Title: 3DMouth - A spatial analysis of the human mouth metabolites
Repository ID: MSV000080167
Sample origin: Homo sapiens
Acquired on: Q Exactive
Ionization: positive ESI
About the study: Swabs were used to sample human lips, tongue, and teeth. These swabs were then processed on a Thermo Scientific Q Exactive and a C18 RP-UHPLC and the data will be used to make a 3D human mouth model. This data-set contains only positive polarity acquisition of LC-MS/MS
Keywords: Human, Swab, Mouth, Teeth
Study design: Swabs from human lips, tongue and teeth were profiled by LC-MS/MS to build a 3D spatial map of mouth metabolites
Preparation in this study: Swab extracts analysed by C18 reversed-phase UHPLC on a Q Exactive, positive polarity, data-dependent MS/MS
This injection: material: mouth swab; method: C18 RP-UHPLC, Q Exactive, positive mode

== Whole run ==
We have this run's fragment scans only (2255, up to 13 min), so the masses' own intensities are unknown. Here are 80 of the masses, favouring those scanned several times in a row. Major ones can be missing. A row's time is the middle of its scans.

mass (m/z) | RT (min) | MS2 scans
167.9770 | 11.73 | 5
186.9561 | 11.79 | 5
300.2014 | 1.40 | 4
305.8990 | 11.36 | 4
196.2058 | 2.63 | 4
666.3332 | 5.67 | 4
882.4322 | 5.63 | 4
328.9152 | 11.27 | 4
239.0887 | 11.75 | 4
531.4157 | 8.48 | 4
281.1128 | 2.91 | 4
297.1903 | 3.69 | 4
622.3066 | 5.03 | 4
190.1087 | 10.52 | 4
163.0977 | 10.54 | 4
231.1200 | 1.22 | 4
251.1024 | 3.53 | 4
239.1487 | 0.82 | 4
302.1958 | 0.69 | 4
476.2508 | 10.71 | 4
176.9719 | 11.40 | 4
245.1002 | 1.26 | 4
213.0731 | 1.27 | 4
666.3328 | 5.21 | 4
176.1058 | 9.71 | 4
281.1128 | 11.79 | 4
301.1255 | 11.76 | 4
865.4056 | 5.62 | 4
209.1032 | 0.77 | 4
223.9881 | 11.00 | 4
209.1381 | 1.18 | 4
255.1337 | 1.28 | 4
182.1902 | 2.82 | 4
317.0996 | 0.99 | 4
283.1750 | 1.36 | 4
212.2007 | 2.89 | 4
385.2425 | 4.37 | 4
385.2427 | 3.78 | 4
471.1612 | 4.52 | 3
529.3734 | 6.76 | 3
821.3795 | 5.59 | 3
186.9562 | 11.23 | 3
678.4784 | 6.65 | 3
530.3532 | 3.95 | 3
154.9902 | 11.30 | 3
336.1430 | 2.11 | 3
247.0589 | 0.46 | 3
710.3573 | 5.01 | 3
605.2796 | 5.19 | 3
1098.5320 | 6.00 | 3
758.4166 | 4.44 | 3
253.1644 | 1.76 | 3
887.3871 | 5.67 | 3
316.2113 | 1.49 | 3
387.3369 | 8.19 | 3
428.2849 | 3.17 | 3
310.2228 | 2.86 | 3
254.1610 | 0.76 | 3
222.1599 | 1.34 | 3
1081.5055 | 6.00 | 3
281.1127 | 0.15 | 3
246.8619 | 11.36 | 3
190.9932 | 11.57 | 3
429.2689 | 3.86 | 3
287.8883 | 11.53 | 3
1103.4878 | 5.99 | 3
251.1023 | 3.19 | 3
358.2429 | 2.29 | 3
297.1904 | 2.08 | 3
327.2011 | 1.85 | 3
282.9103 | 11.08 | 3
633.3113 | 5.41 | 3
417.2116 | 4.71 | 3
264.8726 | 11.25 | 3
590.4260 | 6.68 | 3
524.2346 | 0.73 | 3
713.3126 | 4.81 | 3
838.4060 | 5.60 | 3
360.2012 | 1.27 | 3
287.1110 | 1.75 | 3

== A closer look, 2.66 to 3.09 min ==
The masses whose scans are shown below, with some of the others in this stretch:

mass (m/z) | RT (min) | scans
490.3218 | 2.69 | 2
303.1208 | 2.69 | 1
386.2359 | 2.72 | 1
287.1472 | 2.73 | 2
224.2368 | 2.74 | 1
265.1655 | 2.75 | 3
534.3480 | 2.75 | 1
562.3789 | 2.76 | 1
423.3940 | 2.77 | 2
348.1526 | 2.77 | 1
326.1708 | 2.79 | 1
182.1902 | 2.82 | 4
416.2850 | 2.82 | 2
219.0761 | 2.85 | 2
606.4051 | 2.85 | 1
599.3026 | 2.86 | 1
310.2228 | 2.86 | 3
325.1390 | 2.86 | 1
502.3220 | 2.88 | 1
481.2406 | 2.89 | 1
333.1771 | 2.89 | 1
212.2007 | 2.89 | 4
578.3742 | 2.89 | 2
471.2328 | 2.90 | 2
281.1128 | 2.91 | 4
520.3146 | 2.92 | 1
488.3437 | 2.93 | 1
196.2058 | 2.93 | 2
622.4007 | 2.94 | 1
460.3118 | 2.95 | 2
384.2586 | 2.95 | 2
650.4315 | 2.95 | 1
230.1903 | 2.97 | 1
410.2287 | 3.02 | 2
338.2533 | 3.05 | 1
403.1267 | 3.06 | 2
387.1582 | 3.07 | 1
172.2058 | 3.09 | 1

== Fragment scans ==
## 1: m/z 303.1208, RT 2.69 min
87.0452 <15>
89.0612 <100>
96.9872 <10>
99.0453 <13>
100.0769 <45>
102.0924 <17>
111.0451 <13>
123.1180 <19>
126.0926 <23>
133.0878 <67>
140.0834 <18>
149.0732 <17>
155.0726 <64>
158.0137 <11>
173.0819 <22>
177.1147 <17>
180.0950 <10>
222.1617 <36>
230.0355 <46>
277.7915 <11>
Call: Small ions: 123.1180 C9H15+, 89.0612 C4H9O2+, 87.0452 C4H7O2+.

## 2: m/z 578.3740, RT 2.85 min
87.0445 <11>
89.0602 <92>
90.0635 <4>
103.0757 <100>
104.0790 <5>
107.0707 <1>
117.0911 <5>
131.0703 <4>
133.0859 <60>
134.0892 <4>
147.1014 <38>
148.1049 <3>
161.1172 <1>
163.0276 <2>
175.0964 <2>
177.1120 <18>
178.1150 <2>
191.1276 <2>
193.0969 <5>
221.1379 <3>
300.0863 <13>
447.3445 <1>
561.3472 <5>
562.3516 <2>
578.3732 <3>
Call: [M+NH4]+ of C25H52O13, probably COCCOCCOCCOCCOCCOCCOCCOCCOCCOCCOCCOCCO. Confidence 0.70.
Annotated peaks:
- m/z 87.0445 C4H7O2+
- m/z 89.0602 C4H9O2+
- m/z 103.0757 C5H11O2+ (*CCOCCOC)
- m/z 117.0911 C6H13O2+
- m/z 147.1014 C7H15O3+ (*CCOCCOCCOC)
- m/z 177.1120 C8H17O4+
- m/z 561.3472 C25H53O13+ loss of NH3
- m/z 578.3732 C25H56NO13+ (precursor)
Possible structures for C25H52O13 [M+NH4]+ (probability):
- COCCOCCOCCOCCOCCOCCOCCOCCOCCOCCOCCOCCO 0.70
- none of these 0.30

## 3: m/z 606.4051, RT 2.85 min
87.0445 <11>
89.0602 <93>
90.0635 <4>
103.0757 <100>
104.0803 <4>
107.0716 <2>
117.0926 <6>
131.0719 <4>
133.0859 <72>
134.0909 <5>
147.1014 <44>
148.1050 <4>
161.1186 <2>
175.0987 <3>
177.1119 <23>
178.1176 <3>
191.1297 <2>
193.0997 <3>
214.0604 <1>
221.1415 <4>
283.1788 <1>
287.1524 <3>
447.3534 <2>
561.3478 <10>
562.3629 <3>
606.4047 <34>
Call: C27H60NO13+; most likely C27H56O13 as [M+NH4]+. No structure assigned. Confidence 0.73. Likely class: Organooxygen compounds.
Annotated peaks:
- m/z 87.0445 C4H7O2+
- m/z 89.0602 C4H9O2+
- m/z 103.0757 C5H11O2+
- m/z 117.0926 C6H13O2+
- m/z 147.1014 C7H15O3+
- m/z 177.1119 C8H17O4+
- m/z 561.3478 C25H53O13+ loss of C2H7N
- m/z 606.4047 C27H60NO13+ (precursor)
Possible structures for C27H56O13 [M+NH4]+ (probability):
- CCOCCOCCOCCOCCOCCOCCOCCOCCOCCOCCOCCOCCOC 0.40
- CCCOCCOCCOCCOCCOCCOCCOCCOCCOCCOCCOCCOCCO 0.06
- none of these 0.54

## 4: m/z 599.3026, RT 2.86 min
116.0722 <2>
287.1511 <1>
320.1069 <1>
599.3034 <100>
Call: Elutes with scan 2, and the two masses fit one molecule, C25H52O13, as [M+NH4]+ there and [M+K]+ here. So this ion is probably C25H52KO13+.

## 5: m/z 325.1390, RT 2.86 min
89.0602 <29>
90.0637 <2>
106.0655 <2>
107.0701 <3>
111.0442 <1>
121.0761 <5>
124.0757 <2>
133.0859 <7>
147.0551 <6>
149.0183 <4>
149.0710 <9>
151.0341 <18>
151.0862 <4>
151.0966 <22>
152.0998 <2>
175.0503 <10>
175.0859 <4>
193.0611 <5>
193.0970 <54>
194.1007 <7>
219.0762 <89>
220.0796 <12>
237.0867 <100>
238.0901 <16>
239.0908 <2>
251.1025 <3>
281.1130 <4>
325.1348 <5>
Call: Tentative formulas, best first: C15H21N2O6+, score 0.14. Mass differences fit C5H8O4 to 193.0970. Small ions: 89.0602 C4H9O2+.

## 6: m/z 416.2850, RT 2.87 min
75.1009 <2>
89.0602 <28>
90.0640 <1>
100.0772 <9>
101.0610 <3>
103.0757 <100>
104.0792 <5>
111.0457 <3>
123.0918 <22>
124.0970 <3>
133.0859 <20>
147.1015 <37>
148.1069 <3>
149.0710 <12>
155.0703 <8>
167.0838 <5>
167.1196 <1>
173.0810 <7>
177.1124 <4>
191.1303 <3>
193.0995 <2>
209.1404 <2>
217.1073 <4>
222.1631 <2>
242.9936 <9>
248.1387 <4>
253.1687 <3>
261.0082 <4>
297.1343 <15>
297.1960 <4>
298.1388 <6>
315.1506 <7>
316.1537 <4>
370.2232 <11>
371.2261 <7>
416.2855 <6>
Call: Tentatively COCCOCCOCCOCCOCCOCCOCCOCCOC or a related isomer (C18H38O9, [M+NH4]+). Confidence 0.51.
Annotated peaks:
- m/z 89.0602 C4H9O2+
- m/z 103.0757 C5H11O2+
- m/z 147.1015 C7H15O3+
- m/z 177.1124 C8H17O4+
- m/z 217.1073 C10H17O5+
- m/z 371.2261 C16H35O9+ loss of C2H7N
- m/z 416.2855 C18H42NO9+ (precursor)
Possible structures for C18H38O9 [M+NH4]+ (probability):
- COCCOCCOCCOCCOCCOCCOCCOCCOC 0.36
- none of these 0.64

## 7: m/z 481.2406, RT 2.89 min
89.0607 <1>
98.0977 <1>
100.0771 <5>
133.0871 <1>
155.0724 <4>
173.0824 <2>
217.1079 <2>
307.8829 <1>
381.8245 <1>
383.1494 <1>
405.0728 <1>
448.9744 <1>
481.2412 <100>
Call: Best ion formula, uncertain: C20H42KO10+. Confidence 0.85. Likely class: Organooxygen compounds. This ion alone may not settle the call.
Annotated peaks:
- m/z 89.0607 C4H9O2+
- m/z 217.1079 C10H17O5+
- m/z 383.1494 C17H28KO7+
- m/z 481.2412 C20H42KO10+ (precursor)

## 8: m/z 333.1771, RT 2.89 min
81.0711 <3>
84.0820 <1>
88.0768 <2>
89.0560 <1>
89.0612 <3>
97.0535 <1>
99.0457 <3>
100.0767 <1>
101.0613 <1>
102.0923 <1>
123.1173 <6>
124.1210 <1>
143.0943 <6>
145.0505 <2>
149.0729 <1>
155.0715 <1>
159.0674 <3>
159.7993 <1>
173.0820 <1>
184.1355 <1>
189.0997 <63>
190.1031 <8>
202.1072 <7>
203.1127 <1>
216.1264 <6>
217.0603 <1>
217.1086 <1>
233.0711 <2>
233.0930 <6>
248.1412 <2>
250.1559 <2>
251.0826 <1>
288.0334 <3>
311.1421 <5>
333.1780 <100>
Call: C16H26N2NaO4+; most likely C16H26N2O4 as [M+Na]+. No structure assigned. This ion alone may not settle the call. Confidence 0.85.
Annotated peaks:
- m/z 81.0711 C6H9+
- m/z 99.0457 C5H7O2+
- m/z 123.1173 C9H15+
- m/z 159.0674 C7H11O4+
- m/z 189.0997 C9H14N2NaO+
- m/z 333.1780 C16H26N2NaO4+ (precursor)

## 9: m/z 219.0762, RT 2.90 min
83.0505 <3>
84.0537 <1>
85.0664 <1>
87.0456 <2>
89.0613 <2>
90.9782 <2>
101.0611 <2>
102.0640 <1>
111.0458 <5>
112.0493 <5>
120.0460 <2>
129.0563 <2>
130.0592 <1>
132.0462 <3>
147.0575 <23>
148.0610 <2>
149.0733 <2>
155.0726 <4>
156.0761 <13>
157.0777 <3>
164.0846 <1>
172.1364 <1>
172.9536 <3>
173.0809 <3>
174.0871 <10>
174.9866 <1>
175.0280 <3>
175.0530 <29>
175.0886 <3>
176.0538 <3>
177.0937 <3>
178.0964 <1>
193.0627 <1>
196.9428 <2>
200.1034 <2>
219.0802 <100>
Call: Small ions: 89.0613 C4H9O2+, 87.0456 C4H7O2+.

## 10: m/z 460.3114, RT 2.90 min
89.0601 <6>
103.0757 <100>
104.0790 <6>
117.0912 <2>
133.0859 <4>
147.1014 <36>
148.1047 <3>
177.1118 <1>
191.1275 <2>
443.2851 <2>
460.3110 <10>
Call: [M+NH4]+ of C20H42O10, probably COCCOCCOCCOCCOCCOCCOCCOCCOCCOC. Confidence 0.74. Likely class: Organooxygen compounds.
Annotated peaks:
- m/z 89.0601 C4H9O2+ (*COCCOC)
- m/z 103.0757 C5H11O2+ (*CCOCCOC)
- m/z 147.1014 C7H15O3+ (*CCOCCOCCOC)
- m/z 460.3110 C20H46NO10+ (precursor)
Possible structures for C20H42O10 [M+NH4]+ (probability):
- COCCOCCOCCOCCOCCOCCOCCOCCOCCOC 0.74
- none of these 0.26

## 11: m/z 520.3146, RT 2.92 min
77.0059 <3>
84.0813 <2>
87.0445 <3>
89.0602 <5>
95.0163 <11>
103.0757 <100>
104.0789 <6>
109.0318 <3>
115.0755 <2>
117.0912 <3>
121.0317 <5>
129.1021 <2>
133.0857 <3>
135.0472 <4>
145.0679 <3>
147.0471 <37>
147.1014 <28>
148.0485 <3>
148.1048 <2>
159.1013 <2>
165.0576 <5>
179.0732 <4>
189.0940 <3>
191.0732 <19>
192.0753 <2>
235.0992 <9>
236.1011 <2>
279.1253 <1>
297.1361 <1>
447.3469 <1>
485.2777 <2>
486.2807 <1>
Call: Best ion formula, uncertain: C22H50NO10S+. Confidence 0.85.
Annotated peaks:
- m/z 89.0602 C4H9O2+
- m/z 95.0163 C2H7O2S+
- m/z 103.0757 C5H11O2+
- m/z 121.0317 C4H9O2S+
- m/z 135.0472 C5H11O2S+
- m/z 147.0471 C6H11O2S+
- m/z 147.1014 C7H15O3+
- m/z 165.0576 C6H13O3S+
- m/z 179.0732 C7H15O3S+
- m/z 191.0732 C8H15O3S+

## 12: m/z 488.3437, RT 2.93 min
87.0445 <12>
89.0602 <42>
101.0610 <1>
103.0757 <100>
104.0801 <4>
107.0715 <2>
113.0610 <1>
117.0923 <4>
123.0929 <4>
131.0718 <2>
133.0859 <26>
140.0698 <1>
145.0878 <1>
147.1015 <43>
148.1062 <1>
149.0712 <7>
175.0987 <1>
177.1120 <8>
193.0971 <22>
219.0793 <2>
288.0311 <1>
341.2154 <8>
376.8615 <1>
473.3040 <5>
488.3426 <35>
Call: Ion formula C22H50NO10+; adduct and structure open. A better scan would help confirm this. Confidence 0.96.
Annotated peaks:
- m/z 87.0445 C4H7O2+
- m/z 89.0602 C4H9O2+
- m/z 103.0757 C5H11O2+
- m/z 147.1015 C7H15O3+
- m/z 177.1120 C8H17O4+
- m/z 341.2154 C15H33O8+
- m/z 488.3426 C22H50NO10+ (precursor)

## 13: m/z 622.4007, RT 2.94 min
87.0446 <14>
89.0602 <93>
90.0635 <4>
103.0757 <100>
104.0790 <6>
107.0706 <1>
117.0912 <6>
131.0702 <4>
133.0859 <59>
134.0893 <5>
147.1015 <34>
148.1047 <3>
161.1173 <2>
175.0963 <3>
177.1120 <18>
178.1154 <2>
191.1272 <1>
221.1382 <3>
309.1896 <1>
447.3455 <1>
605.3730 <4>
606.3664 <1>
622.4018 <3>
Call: Tentatively COCCOCCOCCOCCOCCOCCOCCOCCOCCOCCOCCOCCOCCO (C27H56O14, [M+NH4]+). Confidence 0.65. Likely class: Organooxygen compounds.
Annotated peaks:
- m/z 87.0446 C4H7O2+
- m/z 89.0602 C4H9O2+
- m/z 103.0757 C5H11O2+
- m/z 117.0912 C6H13O2+
- m/z 131.0702 C6H11O3+
- m/z 147.1015 C7H15O3+
- m/z 177.1120 C8H17O4+
- m/z 605.3730 C27H57O14+ loss of NH3
- m/z 622.4018 C27H60NO14+ (precursor)
Possible structures for C27H56O14 [M+NH4]+ (probability):
- COCCOCCOCCOCCOCCOCCOCCOCCOCCOCCOCCOCCOCCO 0.65
- none of these 0.35

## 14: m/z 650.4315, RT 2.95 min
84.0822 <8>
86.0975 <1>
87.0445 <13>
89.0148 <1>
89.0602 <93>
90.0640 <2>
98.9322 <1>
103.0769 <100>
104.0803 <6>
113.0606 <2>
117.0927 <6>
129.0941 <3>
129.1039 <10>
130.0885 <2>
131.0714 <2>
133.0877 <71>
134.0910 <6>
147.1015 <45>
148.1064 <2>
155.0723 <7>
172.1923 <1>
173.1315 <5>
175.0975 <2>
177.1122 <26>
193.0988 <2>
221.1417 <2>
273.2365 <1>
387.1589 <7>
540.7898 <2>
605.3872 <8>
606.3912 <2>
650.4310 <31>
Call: C29H64NO14+; most likely C29H60O14 as [M+NH4]+. No structure assigned. Confidence 0.85.
Annotated peaks:
- m/z 87.0445 C4H7O2+
- m/z 89.0602 C4H9O2+
- m/z 103.0769 C5H11O2+
- m/z 117.0927 C6H13O2+
- m/z 147.1015 C7H15O3+
- m/z 173.1315 C13H17+
- m/z 177.1122 C8H17O4+
- m/z 650.4310 C29H64NO14+ (precursor)

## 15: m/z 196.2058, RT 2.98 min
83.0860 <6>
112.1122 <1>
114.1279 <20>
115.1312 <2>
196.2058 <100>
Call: [M+H]+ of C13H25N, probably N,N-Dicyclohexylmethylamine, CN(C1CCCCC1)C1CCCCC1. Confidence 0.88.
Annotated peaks:
- m/z 83.0860 C6H11+ (*C1CCCCC1)
- m/z 114.1279 C7H16N+ (*N(C)C1CCCCC1)
- m/z 196.2058 C13H26N+ (precursor)
Possible structures for C13H25N [M+H]+ (probability):
- N,N-Dicyclohexylmethylamine, CN(C1CCCCC1)C1CCCCC1 0.88
- N-hept-6-enylcyclohexanamine, C=CCCCCCNC1CCCCC1 0.05
- none of these 0.07

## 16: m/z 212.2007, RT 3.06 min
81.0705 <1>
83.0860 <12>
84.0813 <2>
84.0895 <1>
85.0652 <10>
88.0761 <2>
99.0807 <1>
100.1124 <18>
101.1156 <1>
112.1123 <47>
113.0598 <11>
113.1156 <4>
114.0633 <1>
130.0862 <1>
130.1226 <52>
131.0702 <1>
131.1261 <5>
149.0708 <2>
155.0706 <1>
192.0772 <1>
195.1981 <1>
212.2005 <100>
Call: C13H26NO+; most likely C13H25NO as [M+H]+. No structure assigned. Confidence 0.73.
Annotated peaks:
- m/z 83.0860 C6H11+
- m/z 85.0652 C5H9O+
- m/z 88.0761 C4H10NO+
- m/z 100.1124 C6H14N+
- m/z 112.1123 C7H14N+
- m/z 130.1226 C7H16NO+ loss of C6H10
- m/z 212.2005 C13H26NO+ (precursor)

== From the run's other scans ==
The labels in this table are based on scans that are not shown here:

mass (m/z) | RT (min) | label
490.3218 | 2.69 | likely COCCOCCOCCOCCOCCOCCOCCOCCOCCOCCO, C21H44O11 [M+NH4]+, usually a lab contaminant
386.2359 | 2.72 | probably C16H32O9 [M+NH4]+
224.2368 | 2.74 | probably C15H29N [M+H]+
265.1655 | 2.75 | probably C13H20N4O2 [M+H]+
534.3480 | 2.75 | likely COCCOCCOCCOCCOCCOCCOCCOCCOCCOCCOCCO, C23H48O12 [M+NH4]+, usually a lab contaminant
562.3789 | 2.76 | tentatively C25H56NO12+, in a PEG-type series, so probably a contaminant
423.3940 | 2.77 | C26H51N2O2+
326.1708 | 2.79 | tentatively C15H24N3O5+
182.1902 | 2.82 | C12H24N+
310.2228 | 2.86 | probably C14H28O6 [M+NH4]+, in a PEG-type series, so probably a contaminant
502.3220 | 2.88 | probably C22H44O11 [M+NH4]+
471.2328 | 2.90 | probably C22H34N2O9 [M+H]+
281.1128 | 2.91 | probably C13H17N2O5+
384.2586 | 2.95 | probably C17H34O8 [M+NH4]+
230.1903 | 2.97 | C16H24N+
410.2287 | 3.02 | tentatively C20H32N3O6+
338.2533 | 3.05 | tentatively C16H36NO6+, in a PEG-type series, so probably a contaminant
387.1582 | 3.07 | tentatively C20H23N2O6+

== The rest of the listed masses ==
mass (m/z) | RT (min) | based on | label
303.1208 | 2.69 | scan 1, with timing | probably [M+K]+ of the molecule that gives 265.1655 (C13H20N4O2)
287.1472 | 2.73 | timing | probably [M+Na]+ of the molecule that gives 265.1655 (C13H20N4O2)
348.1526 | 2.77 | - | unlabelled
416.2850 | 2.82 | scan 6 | tentatively COCCOCCOCCOCCOCCOCCOCCOCCOC or an isomer, C18H38O9 [M+NH4]+, usually a lab contaminant
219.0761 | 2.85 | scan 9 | unlabelled
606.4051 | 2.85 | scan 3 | probably C27H56O13 [M+NH4]+, in a PEG-type series, so probably a contaminant
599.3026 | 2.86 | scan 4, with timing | probably [M+K]+ of the molecule that gives 578.3742 (likely COCCOCCOCCOCCOCCOCCOCCOCCOCCOCCOCCOCCO), usually a lab contaminant
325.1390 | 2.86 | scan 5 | unlabelled
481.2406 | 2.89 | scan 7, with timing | probably [M+K]+ of the molecule that gives 460.3118 (likely COCCOCCOCCOCCOCCOCCOCCOCCOCCOC), usually a lab contaminant
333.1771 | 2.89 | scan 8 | probably C16H26N2O4 [M+Na]+
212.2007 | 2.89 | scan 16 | probably C13H25NO [M+H]+
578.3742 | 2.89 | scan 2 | likely COCCOCCOCCOCCOCCOCCOCCOCCOCCOCCOCCOCCO, C25H52O13 [M+NH4]+, usually a lab contaminant
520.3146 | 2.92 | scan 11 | tentatively C22H50NO10S+
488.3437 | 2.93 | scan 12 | probably C22H50NO10+
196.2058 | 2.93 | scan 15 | likely N,N-Dicyclohexylmethylamine, C13H25N [M+H]+, usually a lab contaminant
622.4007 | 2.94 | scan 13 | tentatively COCCOCCOCCOCCOCCOCCOCCOCCOCCOCCOCCOCCOCCO, C27H56O14 [M+NH4]+, usually a lab contaminant
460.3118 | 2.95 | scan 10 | likely COCCOCCOCCOCCOCCOCCOCCOCCOCCOC, C20H42O10 [M+NH4]+, usually a lab contaminant
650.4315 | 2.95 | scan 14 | probably C29H60O14 [M+NH4]+, in a PEG-type series, so probably a contaminant
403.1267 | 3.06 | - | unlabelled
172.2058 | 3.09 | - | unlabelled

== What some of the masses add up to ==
- At 2.75 min, 3 masses probably come from one molecule, C13H20N4O2: 265.1655 [M+H]+, 287.1472 [M+Na]+ and 303.1208 [M+K]+.
- At 2.89 min, 2 masses probably come from one molecule, likely COCCOCCOCCOCCOCCOCCOCCOCCOCCOCCOCCOCCO (C25H52O13), usually a lab contaminant: 578.3742 [M+NH4]+ and 599.3026 [M+K]+.
- At 2.95 min, 2 masses probably come from one molecule, likely COCCOCCOCCOCCOCCOCCOCCOCCOCCOC (C20H42O10), usually a lab contaminant: 460.3118 [M+NH4]+ and 481.2406 [M+K]+.